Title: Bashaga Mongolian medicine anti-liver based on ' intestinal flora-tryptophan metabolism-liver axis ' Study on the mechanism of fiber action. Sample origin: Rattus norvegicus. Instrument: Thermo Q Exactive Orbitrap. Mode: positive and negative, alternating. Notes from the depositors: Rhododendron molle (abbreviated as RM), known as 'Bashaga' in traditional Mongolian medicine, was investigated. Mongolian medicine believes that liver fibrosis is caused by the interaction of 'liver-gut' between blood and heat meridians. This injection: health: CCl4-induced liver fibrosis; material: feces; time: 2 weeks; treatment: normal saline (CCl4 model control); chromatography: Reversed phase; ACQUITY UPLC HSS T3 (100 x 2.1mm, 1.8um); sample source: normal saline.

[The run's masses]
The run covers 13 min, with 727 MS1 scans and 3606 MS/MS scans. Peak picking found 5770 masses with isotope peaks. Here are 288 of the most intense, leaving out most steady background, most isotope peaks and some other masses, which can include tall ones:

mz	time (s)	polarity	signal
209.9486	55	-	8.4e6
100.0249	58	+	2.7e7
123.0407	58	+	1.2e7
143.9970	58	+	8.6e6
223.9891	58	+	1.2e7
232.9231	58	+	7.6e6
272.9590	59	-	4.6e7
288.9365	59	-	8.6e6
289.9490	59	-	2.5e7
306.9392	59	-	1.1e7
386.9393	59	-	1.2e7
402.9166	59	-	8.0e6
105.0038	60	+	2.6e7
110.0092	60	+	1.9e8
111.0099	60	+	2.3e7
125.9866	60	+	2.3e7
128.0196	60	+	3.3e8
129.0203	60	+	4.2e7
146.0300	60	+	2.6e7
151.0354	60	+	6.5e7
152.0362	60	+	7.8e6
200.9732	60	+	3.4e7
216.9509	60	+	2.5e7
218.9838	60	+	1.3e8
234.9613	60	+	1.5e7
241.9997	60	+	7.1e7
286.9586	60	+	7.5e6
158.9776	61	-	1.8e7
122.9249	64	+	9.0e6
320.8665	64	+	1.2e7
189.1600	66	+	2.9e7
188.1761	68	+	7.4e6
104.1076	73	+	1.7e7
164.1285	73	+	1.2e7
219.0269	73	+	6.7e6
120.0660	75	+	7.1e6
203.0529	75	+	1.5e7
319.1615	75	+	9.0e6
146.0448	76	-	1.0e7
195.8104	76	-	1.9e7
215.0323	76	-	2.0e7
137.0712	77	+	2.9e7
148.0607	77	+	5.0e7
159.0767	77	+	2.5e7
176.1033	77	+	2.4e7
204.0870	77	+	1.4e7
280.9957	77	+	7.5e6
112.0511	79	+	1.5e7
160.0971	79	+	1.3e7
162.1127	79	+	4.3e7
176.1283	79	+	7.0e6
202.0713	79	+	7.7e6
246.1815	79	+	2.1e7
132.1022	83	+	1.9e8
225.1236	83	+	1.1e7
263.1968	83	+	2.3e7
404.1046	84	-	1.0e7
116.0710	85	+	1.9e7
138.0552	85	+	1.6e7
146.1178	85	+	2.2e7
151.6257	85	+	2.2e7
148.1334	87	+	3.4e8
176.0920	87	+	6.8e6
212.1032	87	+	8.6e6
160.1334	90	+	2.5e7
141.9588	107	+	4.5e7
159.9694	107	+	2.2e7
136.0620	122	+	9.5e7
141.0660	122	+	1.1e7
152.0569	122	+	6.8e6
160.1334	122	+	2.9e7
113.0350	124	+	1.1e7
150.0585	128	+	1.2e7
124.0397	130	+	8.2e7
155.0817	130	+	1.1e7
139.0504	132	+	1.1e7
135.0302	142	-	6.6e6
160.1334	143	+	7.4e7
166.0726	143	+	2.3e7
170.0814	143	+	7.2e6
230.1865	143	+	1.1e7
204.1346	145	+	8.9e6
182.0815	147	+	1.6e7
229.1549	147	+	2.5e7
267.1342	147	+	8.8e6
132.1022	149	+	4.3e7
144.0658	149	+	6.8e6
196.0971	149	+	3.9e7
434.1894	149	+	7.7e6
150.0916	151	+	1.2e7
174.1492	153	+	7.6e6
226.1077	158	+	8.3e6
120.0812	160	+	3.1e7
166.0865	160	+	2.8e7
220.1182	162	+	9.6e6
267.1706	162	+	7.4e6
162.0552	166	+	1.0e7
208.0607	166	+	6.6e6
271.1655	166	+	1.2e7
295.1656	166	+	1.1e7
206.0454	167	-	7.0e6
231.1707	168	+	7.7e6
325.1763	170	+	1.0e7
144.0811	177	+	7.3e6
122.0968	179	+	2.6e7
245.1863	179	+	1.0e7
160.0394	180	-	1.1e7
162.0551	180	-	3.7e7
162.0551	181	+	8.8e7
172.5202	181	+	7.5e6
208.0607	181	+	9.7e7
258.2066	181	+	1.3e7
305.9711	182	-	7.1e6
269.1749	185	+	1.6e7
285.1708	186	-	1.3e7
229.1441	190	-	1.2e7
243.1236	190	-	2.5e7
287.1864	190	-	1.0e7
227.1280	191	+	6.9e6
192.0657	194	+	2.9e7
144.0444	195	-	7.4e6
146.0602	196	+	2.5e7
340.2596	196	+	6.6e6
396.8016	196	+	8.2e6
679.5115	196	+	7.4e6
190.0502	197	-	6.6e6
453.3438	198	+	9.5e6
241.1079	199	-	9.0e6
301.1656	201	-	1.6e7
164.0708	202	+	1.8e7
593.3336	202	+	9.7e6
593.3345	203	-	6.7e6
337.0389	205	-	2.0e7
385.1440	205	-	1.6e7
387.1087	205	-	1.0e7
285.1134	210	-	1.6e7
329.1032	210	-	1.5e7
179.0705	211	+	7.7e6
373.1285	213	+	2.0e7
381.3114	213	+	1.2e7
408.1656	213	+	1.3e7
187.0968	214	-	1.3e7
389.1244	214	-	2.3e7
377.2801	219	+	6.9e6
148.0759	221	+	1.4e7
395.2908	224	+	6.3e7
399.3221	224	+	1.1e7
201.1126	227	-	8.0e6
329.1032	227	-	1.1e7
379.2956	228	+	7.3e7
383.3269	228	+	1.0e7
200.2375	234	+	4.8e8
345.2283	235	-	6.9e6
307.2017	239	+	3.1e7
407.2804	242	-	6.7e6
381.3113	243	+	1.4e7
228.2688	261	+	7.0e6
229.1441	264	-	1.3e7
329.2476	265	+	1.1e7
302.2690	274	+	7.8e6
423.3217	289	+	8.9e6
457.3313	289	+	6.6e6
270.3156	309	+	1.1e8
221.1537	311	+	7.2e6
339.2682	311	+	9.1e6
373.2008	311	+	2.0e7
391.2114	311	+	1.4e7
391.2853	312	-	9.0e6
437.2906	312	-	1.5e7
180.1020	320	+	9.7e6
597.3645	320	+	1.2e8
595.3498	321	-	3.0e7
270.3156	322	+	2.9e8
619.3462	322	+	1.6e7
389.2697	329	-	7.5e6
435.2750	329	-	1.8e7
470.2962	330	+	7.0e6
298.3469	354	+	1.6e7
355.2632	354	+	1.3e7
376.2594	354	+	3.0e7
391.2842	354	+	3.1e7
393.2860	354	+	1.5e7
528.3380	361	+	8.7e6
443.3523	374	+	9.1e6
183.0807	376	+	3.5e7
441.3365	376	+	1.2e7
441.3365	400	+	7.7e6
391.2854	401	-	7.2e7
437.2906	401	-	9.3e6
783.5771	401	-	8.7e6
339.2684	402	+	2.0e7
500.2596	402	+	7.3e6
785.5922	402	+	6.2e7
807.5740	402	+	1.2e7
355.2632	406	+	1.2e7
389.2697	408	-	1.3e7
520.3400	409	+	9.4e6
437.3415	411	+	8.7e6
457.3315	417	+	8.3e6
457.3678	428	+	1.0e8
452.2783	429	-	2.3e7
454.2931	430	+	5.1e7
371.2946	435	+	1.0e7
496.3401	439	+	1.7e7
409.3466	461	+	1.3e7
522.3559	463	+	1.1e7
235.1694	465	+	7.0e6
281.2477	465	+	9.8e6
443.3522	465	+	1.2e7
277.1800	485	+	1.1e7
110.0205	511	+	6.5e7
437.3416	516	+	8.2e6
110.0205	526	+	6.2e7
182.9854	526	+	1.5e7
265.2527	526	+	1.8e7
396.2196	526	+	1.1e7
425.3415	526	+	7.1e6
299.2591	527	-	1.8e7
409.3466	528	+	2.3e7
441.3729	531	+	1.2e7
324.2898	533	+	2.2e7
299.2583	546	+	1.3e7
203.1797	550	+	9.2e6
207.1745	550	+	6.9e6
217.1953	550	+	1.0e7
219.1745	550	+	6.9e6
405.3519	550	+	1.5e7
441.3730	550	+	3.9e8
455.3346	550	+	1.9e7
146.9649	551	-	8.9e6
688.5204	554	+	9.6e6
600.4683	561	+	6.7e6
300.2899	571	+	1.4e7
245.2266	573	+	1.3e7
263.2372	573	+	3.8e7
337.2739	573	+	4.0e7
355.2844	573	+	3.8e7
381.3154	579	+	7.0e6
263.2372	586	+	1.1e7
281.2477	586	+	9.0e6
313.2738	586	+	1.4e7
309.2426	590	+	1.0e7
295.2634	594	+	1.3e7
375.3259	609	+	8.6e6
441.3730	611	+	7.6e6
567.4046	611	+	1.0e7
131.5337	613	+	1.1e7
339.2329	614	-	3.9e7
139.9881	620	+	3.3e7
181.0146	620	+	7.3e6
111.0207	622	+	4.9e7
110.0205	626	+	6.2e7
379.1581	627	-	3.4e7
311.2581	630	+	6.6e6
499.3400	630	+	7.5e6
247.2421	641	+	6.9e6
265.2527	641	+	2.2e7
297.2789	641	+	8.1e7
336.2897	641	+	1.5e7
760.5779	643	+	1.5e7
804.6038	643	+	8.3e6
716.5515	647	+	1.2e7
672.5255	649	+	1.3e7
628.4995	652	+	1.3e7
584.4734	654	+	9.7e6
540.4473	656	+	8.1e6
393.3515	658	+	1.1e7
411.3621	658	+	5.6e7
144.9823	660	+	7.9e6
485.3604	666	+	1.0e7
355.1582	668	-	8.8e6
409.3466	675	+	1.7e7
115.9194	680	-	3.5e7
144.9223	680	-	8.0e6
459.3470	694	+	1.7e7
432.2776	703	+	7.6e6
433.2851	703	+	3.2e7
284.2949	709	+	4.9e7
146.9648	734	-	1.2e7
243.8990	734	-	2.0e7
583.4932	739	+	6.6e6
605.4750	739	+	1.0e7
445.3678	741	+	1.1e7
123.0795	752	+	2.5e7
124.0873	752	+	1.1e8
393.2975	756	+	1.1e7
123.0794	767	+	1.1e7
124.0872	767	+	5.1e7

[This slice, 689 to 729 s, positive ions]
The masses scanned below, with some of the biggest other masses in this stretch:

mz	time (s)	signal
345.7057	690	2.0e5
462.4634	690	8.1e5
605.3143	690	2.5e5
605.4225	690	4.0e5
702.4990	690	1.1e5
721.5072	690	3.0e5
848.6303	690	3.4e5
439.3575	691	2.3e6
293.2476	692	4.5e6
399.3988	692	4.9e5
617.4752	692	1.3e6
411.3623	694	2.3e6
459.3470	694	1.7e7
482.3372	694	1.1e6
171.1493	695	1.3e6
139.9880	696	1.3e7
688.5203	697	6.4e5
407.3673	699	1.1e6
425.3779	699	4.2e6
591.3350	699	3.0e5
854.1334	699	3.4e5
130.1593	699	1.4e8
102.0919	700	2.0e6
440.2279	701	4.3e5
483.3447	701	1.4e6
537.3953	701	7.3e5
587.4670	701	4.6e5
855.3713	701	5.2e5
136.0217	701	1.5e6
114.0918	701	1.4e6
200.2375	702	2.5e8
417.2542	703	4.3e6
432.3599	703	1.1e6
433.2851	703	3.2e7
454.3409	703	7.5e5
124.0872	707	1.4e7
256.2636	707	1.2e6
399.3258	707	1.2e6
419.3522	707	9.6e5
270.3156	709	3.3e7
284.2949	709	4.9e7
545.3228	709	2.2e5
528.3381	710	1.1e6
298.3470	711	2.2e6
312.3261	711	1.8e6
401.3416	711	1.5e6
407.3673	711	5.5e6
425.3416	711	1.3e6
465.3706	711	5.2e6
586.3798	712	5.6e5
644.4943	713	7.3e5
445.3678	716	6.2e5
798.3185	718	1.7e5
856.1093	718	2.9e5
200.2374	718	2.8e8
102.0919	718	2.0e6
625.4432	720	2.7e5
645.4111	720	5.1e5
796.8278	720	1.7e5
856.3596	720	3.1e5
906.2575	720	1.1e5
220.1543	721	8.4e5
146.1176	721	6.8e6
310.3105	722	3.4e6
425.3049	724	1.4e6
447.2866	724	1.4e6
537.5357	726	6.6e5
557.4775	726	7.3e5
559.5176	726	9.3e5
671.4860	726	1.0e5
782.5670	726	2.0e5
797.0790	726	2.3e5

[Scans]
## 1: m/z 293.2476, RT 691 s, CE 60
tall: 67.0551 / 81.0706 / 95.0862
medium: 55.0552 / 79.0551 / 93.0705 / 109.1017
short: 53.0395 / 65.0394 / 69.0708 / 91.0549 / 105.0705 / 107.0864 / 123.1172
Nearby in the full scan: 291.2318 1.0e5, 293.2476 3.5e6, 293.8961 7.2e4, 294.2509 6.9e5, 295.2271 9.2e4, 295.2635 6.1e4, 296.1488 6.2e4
The ion is C19H33O2+. Likely class: Fatty Acyls.
Peaks: 123.1172 C9H15+; 109.1017 C8H13+; 107.0864 C8H11+; 105.0705 C8H9+; 95.0862 C7H11+; 93.0705 C7H9+; 91.0549 C7H7+; 81.0706 C6H9+; 79.0551 C6H7+; 69.0708 C5H9+; 67.0551 C5H7+; 65.0394 C5H5+; 55.0552 C4H7+

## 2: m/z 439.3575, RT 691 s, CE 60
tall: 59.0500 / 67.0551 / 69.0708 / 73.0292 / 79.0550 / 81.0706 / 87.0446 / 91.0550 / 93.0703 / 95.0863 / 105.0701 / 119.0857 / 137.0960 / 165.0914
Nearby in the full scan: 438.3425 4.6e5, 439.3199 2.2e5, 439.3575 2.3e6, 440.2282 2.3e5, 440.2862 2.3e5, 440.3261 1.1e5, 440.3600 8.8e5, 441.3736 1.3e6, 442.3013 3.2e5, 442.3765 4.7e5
Tentative composition C30H47O2+.
Peaks: 165.0914 C10H13O2+; 137.0960 C9H13O+; 119.0857 C9H11+; 105.0701 C8H9+; 95.0863 C7H11+; 93.0703 C7H9+; 91.0550 C7H7+; 87.0446 C4H7O2+; 81.0706 C6H9+; 79.0550 C6H7+; 73.0292 C3H5O2+; 69.0708 C5H9+; 67.0551 C5H7+; 59.0500 C3H7O+

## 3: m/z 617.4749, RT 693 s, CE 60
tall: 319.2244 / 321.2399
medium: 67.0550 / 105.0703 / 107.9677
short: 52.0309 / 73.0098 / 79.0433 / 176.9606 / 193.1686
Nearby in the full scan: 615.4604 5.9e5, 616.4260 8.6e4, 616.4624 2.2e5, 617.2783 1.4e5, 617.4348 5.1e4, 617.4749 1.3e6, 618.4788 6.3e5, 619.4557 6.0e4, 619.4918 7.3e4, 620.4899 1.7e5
Fragments with one fitting formula: 105.0703 C8H9+, 67.0550 C5H7+.

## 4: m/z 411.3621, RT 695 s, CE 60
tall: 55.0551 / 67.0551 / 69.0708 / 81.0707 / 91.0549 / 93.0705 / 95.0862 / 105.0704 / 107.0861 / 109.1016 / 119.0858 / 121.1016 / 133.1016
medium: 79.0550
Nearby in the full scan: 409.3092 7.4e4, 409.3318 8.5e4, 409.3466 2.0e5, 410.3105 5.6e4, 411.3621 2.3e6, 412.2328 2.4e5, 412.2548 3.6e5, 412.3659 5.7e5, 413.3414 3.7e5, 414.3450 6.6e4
The ion is C29H47O+.
Peaks: 133.1016 C10H13+; 121.1016 C9H13+; 119.0858 C9H11+; 109.1016 C8H13+; 107.0861 C8H11+; 105.0704 C8H9+; 95.0862 C7H11+; 93.0705 C7H9+; 91.0549 C7H7+; 81.0707 C6H9+; 79.0550 C6H7+; 69.0708 C5H9+; 67.0551 C5H7+; 55.0551 C4H7+

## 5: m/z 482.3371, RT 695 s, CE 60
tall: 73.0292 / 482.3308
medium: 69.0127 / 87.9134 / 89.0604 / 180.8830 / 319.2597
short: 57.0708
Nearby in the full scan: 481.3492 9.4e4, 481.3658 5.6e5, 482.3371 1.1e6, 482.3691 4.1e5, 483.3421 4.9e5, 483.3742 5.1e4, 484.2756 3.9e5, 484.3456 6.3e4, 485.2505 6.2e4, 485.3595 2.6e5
Fragments with one fitting formula: 89.0604 C4H9O2+, 73.0292 C3H5O2+. Possible markers: 89.0604 (polyethylene glycol unit).

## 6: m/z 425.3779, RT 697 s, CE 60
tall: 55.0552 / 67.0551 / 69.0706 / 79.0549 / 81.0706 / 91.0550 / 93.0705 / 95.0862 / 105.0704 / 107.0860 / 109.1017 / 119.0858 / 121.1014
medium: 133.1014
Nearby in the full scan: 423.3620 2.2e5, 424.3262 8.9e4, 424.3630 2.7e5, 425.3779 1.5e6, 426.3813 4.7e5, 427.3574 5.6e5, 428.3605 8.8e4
The ion is C30H49O+.
Peaks: 133.1014 C10H13+; 121.1014 C9H13+; 119.0858 C9H11+; 109.1017 C8H13+; 107.0860 C8H11+; 105.0704 C8H9+; 95.0862 C7H11+; 93.0705 C7H9+; 91.0550 C7H7+; 81.0706 C6H9+; 79.0549 C6H7+; 69.0706 C5H9+; 67.0551 C5H7+; 55.0552 C4H7+

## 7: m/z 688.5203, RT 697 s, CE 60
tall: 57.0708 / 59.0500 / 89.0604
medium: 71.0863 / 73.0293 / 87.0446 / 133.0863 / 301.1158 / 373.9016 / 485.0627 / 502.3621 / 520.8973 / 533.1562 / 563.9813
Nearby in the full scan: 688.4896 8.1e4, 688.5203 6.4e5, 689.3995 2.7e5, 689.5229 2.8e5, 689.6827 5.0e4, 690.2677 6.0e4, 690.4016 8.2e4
C34H74NO12+; most likely C34H70O12 as [M+NH4]+. No structure assigned. Likely class: Organooxygen compounds.
Peaks: 133.0863 C6H13O3+; 89.0604 C4H9O2+; 87.0446 C4H7O2+; 73.0293 C3H5O2+; 71.0863 C5H11+; 59.0500 C3H7O+; 57.0708 C4H9+
Possible structures for C34H70O12 [M+NH4]+ (probability): CCCCCCCCCCCCOCCOCCOCCOCCOCCOCCOCCOCCOCCOCCOCCO (44%); something else (56%)

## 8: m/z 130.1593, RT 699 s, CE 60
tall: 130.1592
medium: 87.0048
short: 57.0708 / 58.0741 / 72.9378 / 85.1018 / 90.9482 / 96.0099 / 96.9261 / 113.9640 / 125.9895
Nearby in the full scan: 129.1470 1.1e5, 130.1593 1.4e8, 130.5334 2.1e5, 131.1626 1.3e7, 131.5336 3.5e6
Tentative composition C8H20N+.

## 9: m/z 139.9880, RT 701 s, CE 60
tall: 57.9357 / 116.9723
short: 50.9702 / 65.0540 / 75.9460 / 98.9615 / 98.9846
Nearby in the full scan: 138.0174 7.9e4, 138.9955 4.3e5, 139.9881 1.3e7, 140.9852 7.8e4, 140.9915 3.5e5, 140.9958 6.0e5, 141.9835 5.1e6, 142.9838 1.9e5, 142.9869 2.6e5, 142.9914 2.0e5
Likely inorganic or metal-containing ion.

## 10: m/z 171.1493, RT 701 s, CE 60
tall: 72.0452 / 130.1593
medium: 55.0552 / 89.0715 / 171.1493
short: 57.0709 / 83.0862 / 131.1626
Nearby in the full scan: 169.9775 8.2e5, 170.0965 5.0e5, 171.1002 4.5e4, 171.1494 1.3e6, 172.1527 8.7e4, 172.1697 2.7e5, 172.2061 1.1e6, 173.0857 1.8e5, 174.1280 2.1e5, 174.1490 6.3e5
Tentatively 3-Cyclohexyl-1,1-dimethylurea, CN(C)C(=O)NC1CCCCC1 (C9H18N2O, [M+H]+). Much of the strong signal is not assigned to this ion.

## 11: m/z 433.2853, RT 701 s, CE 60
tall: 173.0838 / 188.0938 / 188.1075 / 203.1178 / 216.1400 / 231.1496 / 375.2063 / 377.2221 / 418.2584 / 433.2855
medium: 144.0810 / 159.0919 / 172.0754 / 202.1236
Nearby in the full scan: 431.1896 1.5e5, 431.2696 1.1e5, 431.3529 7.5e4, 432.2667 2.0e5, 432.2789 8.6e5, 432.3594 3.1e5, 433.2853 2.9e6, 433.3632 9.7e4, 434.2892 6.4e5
[M+H]+ of C28H36N2O2, probably CCOc1ccc2c(c1)C(C)=CC(C)(C)N2c1cc(OCC)cc2c1NC(C)(C)C=C2C.
Peaks: 433.2855 C28H37N2O2+ (precursor); 231.1496 C14H19N2O+; 216.1400 C14H18NO+; 202.1236 C13H16NO+; 188.1075 C12H14NO+; 173.0838 C11H11NO+•; 159.0919 C10H11N2+; 144.0810 C10H10N+
Possible structures for C28H36N2O2 [M+H]+ (probability): CCOc1ccc2c(c1)C(C)=CC(C)(C)N2c1cc(OCC)cc2c1NC(C)(C)C=C2C (73%); something else (27%)

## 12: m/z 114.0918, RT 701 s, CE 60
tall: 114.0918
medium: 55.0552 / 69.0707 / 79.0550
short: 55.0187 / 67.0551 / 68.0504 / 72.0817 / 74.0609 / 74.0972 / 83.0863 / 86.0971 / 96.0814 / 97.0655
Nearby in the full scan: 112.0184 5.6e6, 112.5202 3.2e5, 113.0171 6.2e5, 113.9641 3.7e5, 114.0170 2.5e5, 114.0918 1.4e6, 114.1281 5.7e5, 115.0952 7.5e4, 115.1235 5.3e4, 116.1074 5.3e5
[M+H]+ of C6H11NO, probably Caprolactam, OC1=NCCCCC1.
Peaks: 114.0918 C6H12NO+ (precursor); 97.0655 C6H9O+ loss of NH3; 96.0814 C6H10N+ loss of H2O; 86.0971 C5H12N+ loss of CO; 79.0550 C6H7+ loss of H2O + NH3; 74.0609 C3H8NO+ loss of C3H4; 72.0817 C4H10N+ loss of C2H2O; 69.0707 C5H9+ loss of CH3NO; 68.0504 C4H6N+ loss of C2H6O; 67.0551 C5H7+ loss of CH5NO; 55.0552 C4H7+ loss of C2H5NO; 55.0187 C3H3O+ loss of C3H9N
Possible structures for C6H11NO [M+H]+ (probability): Caprolactam, OC1=NCCCCC1 (71%); Cyclohexanone oxime, ON=C1CCCCC1 (7%); something else (22%)

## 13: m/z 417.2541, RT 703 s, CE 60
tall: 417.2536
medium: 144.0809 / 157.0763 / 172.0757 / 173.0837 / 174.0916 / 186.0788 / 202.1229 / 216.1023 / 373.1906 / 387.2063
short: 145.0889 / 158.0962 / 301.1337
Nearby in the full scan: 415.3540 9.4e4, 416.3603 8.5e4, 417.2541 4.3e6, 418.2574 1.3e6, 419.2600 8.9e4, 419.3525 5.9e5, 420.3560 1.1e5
Fragments with one fitting formula: 157.0763 C10H9N2+, 144.0809 C10H10N+.

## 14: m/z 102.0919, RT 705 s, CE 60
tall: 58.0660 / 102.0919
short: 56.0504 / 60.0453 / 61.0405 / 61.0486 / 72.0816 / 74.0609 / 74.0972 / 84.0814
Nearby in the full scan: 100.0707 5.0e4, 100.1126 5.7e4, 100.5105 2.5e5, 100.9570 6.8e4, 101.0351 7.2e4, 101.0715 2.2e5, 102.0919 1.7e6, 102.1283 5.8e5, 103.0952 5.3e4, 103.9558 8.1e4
The ion is C5H12NO+.
Peaks: 102.0919 C5H12NO+ (precursor); 74.0972 C4H12N+ loss of CO; 72.0816 C4H10N+ loss of CH2O; 60.0453 C2H6NO+ loss of C3H6; 58.0660 C3H8N+ loss of C2H4O; 56.0504 C3H6N+ loss of C2H6O

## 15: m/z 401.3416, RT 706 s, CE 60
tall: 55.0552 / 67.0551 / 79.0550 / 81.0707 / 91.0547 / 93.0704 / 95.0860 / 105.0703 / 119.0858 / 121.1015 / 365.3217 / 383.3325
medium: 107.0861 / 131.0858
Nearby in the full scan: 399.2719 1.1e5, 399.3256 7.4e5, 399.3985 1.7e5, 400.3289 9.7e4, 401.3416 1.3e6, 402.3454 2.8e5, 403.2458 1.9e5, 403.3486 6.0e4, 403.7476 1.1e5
The ion is C27H45O2+. Likely class: Steroids and steroid derivatives.
Peaks: 383.3325 C27H43O+ loss of H2O; 365.3217 C27H41+ loss of 2 H2O; 131.0858 C10H11+; 121.1015 C9H13+; 119.0858 C9H11+; 107.0861 C8H11+; 105.0703 C8H9+; 95.0860 C7H11+; 93.0704 C7H9+; 91.0547 C7H7+; 81.0707 C6H9+; 79.0550 C6H7+; 67.0551 C5H7+; 55.0552 C4H7+
Possible structures for C27H44O2 [M+H]+ (probability): alfacalcidol, C=C1C(=CC=C2CCCC3(C)C2CCC3C(C)CCCC(C)C)CC(O)CC1O (20%); Calcidiol, C=C1CCC(O)CC1=CC=C1CCCC2(C)C1CCC2C(C)CCCC(C)(C)O (9%); C=C1C(=CC=C2CCCC3(C)C2CCC3C(C)CCCC(C)(C)O)CCCC1O (6%); C=C1CC(O)C(O)CC1=CC=C1CCCC2(C)C1CCC2C(C)CCCC(C)C (6%); something else (59%)

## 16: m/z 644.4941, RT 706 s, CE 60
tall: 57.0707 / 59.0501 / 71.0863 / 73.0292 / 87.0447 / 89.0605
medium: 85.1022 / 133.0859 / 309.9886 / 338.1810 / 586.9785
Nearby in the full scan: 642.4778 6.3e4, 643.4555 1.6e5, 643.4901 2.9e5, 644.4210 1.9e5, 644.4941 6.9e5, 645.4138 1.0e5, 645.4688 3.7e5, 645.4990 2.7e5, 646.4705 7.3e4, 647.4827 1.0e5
C32H70NO11+; most likely C32H66O11 as [M+NH4]+. No structure assigned.
Peaks: 133.0859 C6H13O3+; 89.0605 C4H9O2+; 87.0447 C4H7O2+; 85.1022 C6H13+; 73.0292 C3H5O2+; 71.0863 C5H11+; 59.0501 C3H7O+; 57.0707 C4H9+
Possible structures for C32H66O11 [M+NH4]+ (probability): CCCCCCCCCCCCOCCOCCOCCOCCOCCOCCOCCOCCOCCOCCO (62%); something else (38%)

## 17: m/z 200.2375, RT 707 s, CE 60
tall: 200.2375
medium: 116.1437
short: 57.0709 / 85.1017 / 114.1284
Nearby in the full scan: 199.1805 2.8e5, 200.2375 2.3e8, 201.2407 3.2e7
The ion is C13H30N+. Likely class: Organonitrogen compounds.
Peaks: 200.2375 C13H30N+ (precursor); 116.1437 C7H18N+ loss of C6H12; 85.1017 C6H13+; 57.0709 C4H9+

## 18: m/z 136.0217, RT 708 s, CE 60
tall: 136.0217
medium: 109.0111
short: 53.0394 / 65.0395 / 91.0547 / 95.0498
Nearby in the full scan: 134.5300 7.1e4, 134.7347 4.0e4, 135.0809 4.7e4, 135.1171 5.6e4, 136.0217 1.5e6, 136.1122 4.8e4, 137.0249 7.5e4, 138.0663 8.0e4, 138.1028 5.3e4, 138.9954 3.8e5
The ion is C7H6NS+. Likely class: Benzothiazoles.
Peaks: 136.0217 C7H6NS+ (precursor); 109.0111 C6H5S+ loss of HCN; 65.0395 C5H5+ loss of C2HNS

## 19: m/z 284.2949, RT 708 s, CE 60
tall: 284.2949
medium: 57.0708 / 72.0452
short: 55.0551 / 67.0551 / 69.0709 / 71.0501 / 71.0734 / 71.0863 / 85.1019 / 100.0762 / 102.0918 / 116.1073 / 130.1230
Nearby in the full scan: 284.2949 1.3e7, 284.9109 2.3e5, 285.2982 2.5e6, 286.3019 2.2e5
Tentatively N,N-dimethylhexadecanamide, CCCCCCCCCCCCCCCC(=O)N(C)C or a related isomer (C18H37NO, [M+H]+). Likely class: Fatty Acyls.
Peaks: 284.2949 C18H38NO+ (precursor); 130.1230 C7H16NO+; 116.1073 C6H14NO+; 102.0918 C5H12NO+; 100.0762 C5H10NO+; 85.1019 C6H13+; 72.0452 C3H6NO+; 71.0863 C5H11+; 71.0501 C4H7O+; 69.0709 C5H9+; 67.0551 C5H7+; 57.0708 C4H9+; 55.0551 C4H7+

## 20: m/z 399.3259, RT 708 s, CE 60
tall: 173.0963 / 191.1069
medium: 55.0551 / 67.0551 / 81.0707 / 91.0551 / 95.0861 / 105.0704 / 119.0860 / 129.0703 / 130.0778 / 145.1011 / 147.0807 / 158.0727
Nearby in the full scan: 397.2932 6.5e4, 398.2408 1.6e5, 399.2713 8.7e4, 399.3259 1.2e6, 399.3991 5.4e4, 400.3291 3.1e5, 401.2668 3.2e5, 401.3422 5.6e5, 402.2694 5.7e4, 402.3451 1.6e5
Tentatively CC(C)CCCC(C)C1CCC2C3=C(CCC21C)C1(C)CCC(O)CC1=CC3=O or a related isomer (C27H42O2, [M+H]+). Likely class: Steroids and steroid derivatives.
Peaks: 191.1069 C12H15O2+; 173.0963 C12H13O+; 158.0727 C11H10O+•; 147.0807 C10H11O+; 145.1011 C11H13+; 130.0778 C10H10+•; 129.0703 C10H9+; 119.0860 C9H11+; 105.0704 C8H9+; 95.0861 C7H11+; 91.0551 C7H7+; 81.0707 C6H9+; 67.0551 C5H7+; 55.0551 C4H7+
Possible structures for C27H42O2 [M+H]+ (probability): CC(C)CCCC(C)C1CCC2C3=C(CCC21C)C1(C)CCC(O)CC1=CC3=O (19%); CC1=C(C=CC2=CCCC3(C)C2CCC3C(C)CCCC(C)C)CC(O)CC1=O (6%); CC(C)CCCC(C)C1CCC2C3C=CC4=CC(=O)CC(O)C4(C)C3CCC12C (6%); something else (69%)

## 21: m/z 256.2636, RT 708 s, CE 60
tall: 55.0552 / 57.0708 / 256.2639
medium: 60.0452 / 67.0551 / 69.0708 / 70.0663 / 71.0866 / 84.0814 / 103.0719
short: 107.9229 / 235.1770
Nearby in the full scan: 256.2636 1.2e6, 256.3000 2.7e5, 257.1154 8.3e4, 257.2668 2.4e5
C16H34NO+; most likely C16H33NO as [M+H]+. No structure assigned.
Peaks: 256.2639 C16H34NO+ (precursor); 84.0814 C5H10N+; 71.0866 C5H11+; 70.0663 C4H8N+; 69.0708 C5H9+; 67.0551 C5H7+; 60.0452 C2H6NO+; 57.0708 C4H9+; 55.0552 C4H7+

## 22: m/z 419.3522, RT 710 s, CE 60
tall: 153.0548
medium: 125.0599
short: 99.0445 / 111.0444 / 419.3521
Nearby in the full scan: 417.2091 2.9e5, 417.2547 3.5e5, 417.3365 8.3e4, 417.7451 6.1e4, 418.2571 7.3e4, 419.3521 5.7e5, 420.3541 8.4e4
C27H47O3+; most likely C27H46O3 as [M+H]+. No structure assigned.
Peaks: 419.3521 C27H47O3+ (precursor); 153.0548 C8H9O3+; 125.0599 C7H9O2+; 99.0445 C5H7O2+
Possible structures for C27H46O3 [M+H]+ (probability): CCCCCCCCCCCCCCCCCCCCC1=CC(=O)C=C(OC)C1=O (in silico) (8%); COc1c(O)cc(O)cc1CCC(C)CCCC(C)CCCC(C)CCC=C(C)C (4%); something else (88%)

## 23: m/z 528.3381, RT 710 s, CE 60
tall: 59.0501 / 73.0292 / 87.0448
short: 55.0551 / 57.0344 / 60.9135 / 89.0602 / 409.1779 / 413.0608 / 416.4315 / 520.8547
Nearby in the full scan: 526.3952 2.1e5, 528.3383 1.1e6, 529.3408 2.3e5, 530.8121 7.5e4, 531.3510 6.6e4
C24H50NO11+; most likely C24H46O11 as [M+NH4]+. No structure assigned.
Peaks: 89.0602 C4H9O2+; 87.0448 C4H7O2+; 73.0292 C3H5O2+; 59.0501 C3H7O+; 57.0344 C3H5O+

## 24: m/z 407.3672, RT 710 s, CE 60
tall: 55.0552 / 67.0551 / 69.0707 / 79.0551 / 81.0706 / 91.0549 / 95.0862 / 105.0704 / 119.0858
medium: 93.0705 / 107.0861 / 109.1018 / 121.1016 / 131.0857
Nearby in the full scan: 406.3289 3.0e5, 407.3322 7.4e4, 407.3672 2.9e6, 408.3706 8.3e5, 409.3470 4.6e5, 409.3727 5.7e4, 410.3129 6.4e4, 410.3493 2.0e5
The ion is C30H47+.
Peaks: 131.0857 C10H11+; 121.1016 C9H13+; 119.0858 C9H11+; 109.1018 C8H13+; 107.0861 C8H11+; 105.0704 C8H9+; 95.0862 C7H11+; 93.0705 C7H9+; 91.0549 C7H7+; 81.0706 C6H9+; 79.0551 C6H7+; 69.0707 C5H9+; 67.0551 C5H7+; 55.0552 C4H7+

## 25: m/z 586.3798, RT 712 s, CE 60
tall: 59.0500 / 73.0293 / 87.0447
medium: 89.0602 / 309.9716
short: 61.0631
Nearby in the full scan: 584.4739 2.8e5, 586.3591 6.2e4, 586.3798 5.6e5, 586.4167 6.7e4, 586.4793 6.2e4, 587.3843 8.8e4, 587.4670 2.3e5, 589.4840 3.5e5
Tentative composition C27H56NO12+. The call may need more than this one scan.
Peaks: 89.0602 C4H9O2+; 87.0447 C4H7O2+; 73.0293 C3H5O2+; 59.0500 C3H7O+

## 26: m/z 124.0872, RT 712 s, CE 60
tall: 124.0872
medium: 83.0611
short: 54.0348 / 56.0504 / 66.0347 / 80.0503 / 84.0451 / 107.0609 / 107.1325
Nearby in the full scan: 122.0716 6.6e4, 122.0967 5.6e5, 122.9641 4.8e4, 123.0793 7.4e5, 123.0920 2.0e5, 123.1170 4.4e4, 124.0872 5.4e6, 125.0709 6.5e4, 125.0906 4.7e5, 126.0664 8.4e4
The ion is C6H10N3+.
Peaks: 124.0872 C6H10N3+ (precursor); 107.0609 C6H7N2+ loss of NH3; 83.0611 C4H7N2+ loss of C2H3N; 80.0503 C5H6N+ loss of CH4N2; 66.0347 C4H4N+ loss of C2H6N2; 56.0504 C3H6N+ loss of C3H4N2

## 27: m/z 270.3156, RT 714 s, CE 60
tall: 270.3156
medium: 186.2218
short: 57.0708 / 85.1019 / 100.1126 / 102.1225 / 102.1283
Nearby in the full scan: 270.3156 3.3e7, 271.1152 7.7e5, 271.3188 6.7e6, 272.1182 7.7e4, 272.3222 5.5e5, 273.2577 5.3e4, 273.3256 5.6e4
The ion is C18H40N+. Likely class: Organonitrogen compounds.
Peaks: 270.3156 C18H40N+ (precursor); 186.2218 C12H28N+ loss of C6H12; 102.1283 C6H16N+; 100.1126 C6H14N+; 85.1019 C6H13+; 57.0708 C4H9+

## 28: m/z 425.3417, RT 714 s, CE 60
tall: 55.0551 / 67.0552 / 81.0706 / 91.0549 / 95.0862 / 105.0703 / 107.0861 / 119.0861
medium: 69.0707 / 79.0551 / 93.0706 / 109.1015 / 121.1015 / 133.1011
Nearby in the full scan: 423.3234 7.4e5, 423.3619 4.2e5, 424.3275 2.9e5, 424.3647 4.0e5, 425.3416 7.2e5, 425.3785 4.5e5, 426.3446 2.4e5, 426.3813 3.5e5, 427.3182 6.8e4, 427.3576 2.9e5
The ion is C29H45O2+.
Peaks: 133.1011 C10H13+; 121.1015 C9H13+; 119.0861 C9H11+; 109.1015 C8H13+; 107.0861 C8H11+; 105.0703 C8H9+; 95.0862 C7H11+; 93.0706 C7H9+; 91.0549 C7H7+; 81.0706 C6H9+; 79.0551 C6H7+; 69.0707 C5H9+; 67.0552 C5H7+; 55.0551 C4H7+
Possible structures for C29H44O2 [M+H]+ (probability): C=C(C)C1CCC2(C=O)CCC3(C)C(CCC4C5(C)CCC(=O)C(C)C5CCC43C)C12 (7%); CC1CCC2(C=O)CCC3(C)C(=CCC4C5(C)CCC(=O)C(C)(C)C5CCC43C)C2C1 (7%); something else (86%)

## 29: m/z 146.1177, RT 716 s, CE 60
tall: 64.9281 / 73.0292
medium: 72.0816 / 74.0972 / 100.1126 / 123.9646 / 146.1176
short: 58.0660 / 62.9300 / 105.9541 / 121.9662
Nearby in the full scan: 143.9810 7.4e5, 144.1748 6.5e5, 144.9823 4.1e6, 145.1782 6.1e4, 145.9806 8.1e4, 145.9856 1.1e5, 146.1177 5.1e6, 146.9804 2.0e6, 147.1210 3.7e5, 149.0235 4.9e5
The ion is C7H16NO2+.
Peaks: 146.1176 C7H16NO2+ (precursor); 100.1126 C6H14N+ loss of CH2O2; 74.0972 C4H12N+ loss of C3H4O2; 73.0292 C3H5O2+ loss of C4H11N; 72.0816 C4H10N+ loss of C3H6O2

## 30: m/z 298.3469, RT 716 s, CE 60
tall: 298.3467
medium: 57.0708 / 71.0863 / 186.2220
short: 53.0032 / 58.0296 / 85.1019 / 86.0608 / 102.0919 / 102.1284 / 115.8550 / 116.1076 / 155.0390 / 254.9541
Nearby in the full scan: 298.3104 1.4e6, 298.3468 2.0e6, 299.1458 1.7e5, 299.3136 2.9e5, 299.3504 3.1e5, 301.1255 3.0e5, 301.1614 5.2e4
The ion is C20H44N+. Likely class: Organonitrogen compounds.
Peaks: 298.3467 C20H44N+ (precursor); 186.2220 C12H28N+; 102.1284 C6H16N+; 85.1019 C6H13+; 71.0863 C5H11+; 57.0708 C4H9+

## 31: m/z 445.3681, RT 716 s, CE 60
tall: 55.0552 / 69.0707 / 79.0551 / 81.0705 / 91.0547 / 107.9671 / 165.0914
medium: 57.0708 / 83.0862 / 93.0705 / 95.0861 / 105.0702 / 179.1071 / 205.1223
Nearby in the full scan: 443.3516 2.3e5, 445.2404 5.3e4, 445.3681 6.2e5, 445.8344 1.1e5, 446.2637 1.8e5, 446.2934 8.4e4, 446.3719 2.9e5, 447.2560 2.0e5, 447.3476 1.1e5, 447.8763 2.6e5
The ion is C29H49O3+.
Peaks: 205.1223 C13H17O2+; 179.1071 C11H15O2+; 165.0914 C10H13O2+; 105.0702 C8H9+; 95.0861 C7H11+; 93.0705 C7H9+; 91.0547 C7H7+; 83.0862 C6H11+; 81.0705 C6H9+; 79.0551 C6H7+; 69.0707 C5H9+; 57.0708 C4H9+; 55.0552 C4H7+
Possible structures for C29H48O3 [M+H]+ (probability): Cc1c(C)c2c(c(C)c1O)CC(=O)C(C)(CCCC(C)CCCC(C)CCCC(C)C)O2 (8%); Cc1c(C)c2c(c(C=O)c1O)CCC(C)(CCCC(C)CCCC(C)CCCC(C)C)O2 (7%); Cc1cc2c(c(C)c1OC=O)CCC(C)(CCCC(C)CCCC(C)CCCC(C)C)O2 (6%); Cc1c(OC=O)cc2c(c1C)OC(C)(CCCC(C)CCCC(C)CCCC(C)C)CC2 (4%); Cc1c(O)c(C=O)c(C)c2c1CCC(C)(CCCC(C)CCCC(C)CCCC(C)C)O2 (4%); something else (71%)

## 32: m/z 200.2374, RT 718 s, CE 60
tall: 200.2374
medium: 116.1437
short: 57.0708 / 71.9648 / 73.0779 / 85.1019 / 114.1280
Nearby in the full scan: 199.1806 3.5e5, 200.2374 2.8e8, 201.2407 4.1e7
The ion is C13H30N+. Likely class: Organonitrogen compounds.
Peaks: 200.2374 C13H30N+ (precursor); 116.1437 C7H18N+ loss of C6H12; 114.1280 C7H16N+ loss of C6H14; 85.1019 C6H13+; 57.0708 C4H9+

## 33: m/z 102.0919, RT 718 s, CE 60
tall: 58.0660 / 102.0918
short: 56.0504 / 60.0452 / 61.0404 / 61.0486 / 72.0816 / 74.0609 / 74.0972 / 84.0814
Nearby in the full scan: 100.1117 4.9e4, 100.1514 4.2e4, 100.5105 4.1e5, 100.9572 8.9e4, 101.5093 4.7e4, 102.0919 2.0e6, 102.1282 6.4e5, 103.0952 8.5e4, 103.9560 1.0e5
The ion is C5H12NO+.
Peaks: 102.0918 C5H12NO+ (precursor); 74.0972 C4H12N+ loss of CO; 72.0816 C4H10N+ loss of CH2O; 60.0452 C2H6NO+ loss of C3H6; 58.0660 C3H8N+ loss of C2H4O

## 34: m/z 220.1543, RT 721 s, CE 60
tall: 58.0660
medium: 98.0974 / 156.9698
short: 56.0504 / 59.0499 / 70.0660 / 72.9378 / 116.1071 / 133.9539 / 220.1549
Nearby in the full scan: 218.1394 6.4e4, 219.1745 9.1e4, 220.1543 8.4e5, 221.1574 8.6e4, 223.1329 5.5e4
The ion is C10H22NO4+.
Peaks: 220.1549 C10H22NO4+ (precursor); 116.1071 C6H14NO+; 98.0974 C6H12N+; 58.0660 C3H8N+

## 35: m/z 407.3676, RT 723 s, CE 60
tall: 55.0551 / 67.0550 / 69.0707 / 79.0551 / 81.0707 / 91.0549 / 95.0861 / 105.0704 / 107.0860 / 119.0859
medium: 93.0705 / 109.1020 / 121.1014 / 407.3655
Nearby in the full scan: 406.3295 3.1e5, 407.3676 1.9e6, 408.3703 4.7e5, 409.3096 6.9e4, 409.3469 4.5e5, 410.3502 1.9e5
The ion is C30H47+.
Peaks: 407.3655 C30H47+ (precursor); 121.1014 C9H13+; 119.0859 C9H11+; 109.1020 C8H13+; 107.0860 C8H11+; 105.0704 C8H9+; 95.0861 C7H11+; 93.0705 C7H9+; 91.0549 C7H7+; 81.0707 C6H9+; 79.0551 C6H7+; 69.0707 C5H9+; 67.0550 C5H7+; 55.0551 C4H7+

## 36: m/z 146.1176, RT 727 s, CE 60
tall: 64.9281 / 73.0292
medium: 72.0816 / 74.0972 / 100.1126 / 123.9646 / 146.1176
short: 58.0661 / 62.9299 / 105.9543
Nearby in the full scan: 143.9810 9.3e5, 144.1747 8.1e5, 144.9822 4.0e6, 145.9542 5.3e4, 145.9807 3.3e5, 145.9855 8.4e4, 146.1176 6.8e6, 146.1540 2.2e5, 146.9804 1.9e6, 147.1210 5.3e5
The ion is C7H16NO2+.
Peaks: 146.1176 C7H16NO2+ (precursor); 100.1126 C6H14N+ loss of CH2O2; 74.0972 C4H12N+ loss of C3H4O2; 73.0292 C3H5O2+ loss of C4H11N; 72.0816 C4H10N+ loss of C3H6O2

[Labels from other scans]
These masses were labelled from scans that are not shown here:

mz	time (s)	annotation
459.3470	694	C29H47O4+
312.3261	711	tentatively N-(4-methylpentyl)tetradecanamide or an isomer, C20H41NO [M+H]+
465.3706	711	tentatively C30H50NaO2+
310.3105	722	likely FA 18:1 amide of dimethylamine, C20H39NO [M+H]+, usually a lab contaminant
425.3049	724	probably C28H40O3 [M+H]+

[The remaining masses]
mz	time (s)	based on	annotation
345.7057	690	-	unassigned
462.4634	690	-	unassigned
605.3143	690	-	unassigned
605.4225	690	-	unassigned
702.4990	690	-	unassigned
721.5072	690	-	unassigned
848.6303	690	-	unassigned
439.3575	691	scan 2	tentatively C30H47O2+
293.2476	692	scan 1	C19H33O2+
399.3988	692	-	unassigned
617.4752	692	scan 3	unassigned
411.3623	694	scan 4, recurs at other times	C29H47O+ (perhaps background, or a peak's tail)
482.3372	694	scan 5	unassigned
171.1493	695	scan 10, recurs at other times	tentatively 3-Cyclohexyl-1,1-dimethylurea, C9H18N2O [M+H]+ (the spectrum may be mixed) (perhaps background, or a peak's tail)
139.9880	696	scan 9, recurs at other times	probably an inorganic or metal-containing ion (perhaps background, or a peak's tail)
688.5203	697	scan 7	probably C34H70O12 [M+NH4]+
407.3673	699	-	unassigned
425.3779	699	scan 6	C30H49O+
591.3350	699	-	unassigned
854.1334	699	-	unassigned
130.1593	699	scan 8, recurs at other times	tentatively C8H20N+ (perhaps background, or a peak's tail)
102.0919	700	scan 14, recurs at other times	C5H12NO+ (perhaps background, or a peak's tail)
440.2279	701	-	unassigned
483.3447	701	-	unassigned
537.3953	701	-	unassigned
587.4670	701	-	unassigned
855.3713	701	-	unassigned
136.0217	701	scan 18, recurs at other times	C7H6NS+ (perhaps background, or a peak's tail)
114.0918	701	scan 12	likely Caprolactam, C6H11NO [M+H]+, usually a lab contaminant
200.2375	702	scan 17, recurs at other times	C13H30N+ (perhaps background, or a peak's tail)
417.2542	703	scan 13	unassigned
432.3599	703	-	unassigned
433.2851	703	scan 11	likely CCOc1ccc2c(c1)C(C)=CC(C)(C)N2c1cc(OCC)cc2c1NC(C)(C)C=C2C, C28H36N2O2 [M+H]+, usually a lab contaminant
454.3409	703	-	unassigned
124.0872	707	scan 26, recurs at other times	C6H10N3+ (perhaps background, or a peak's tail)
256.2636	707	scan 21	probably C16H33NO [M+H]+
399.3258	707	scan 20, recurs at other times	tentatively CC(C)CCCC(C)C1CCC2C3=C(CCC21C)C1(C)CCC(O)CC1=CC3=O or an isomer, C27H42O2 [M+H]+ (perhaps background, or a peak's tail)
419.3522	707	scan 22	probably C27H46O3 [M+H]+
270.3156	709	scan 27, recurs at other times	C18H40N+ (perhaps background, or a peak's tail)
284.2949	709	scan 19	tentatively N,N-dimethylhexadecanamide or an isomer, C18H37NO [M+H]+, usually a lab contaminant
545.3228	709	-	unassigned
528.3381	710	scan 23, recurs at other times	probably C24H46O11 [M+NH4]+ (perhaps background, or a peak's tail)
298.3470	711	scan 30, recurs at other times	C20H44N+ (perhaps background, or a peak's tail)
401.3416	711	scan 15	C27H45O2+
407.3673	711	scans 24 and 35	C30H47+
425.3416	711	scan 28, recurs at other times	C29H45O2+ (perhaps background, or a peak's tail)
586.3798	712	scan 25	tentatively C27H56NO12+
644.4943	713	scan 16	probably C32H66O11 [M+NH4]+
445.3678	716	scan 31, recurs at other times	C29H49O3+ (perhaps background, or a peak's tail)
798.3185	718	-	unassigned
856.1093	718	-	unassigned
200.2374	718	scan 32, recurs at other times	C13H30N+ (perhaps background, or a peak's tail)
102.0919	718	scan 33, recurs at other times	C5H12NO+ (perhaps background, or a peak's tail)
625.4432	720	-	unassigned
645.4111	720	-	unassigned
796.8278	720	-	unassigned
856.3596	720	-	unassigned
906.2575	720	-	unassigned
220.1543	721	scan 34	C10H22NO4+
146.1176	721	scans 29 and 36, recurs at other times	C7H16NO2+ (perhaps background, or a peak's tail)
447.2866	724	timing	probably [M+Na]+ of the molecule that gives 425.3049 (C28H40O3)
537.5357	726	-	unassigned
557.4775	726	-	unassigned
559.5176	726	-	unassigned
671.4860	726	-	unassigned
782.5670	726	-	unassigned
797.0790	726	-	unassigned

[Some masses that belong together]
- At 724 s, 2 masses probably come from one molecule, C28H40O3: 425.3049 [M+H]+ and 447.2866 [M+Na]+.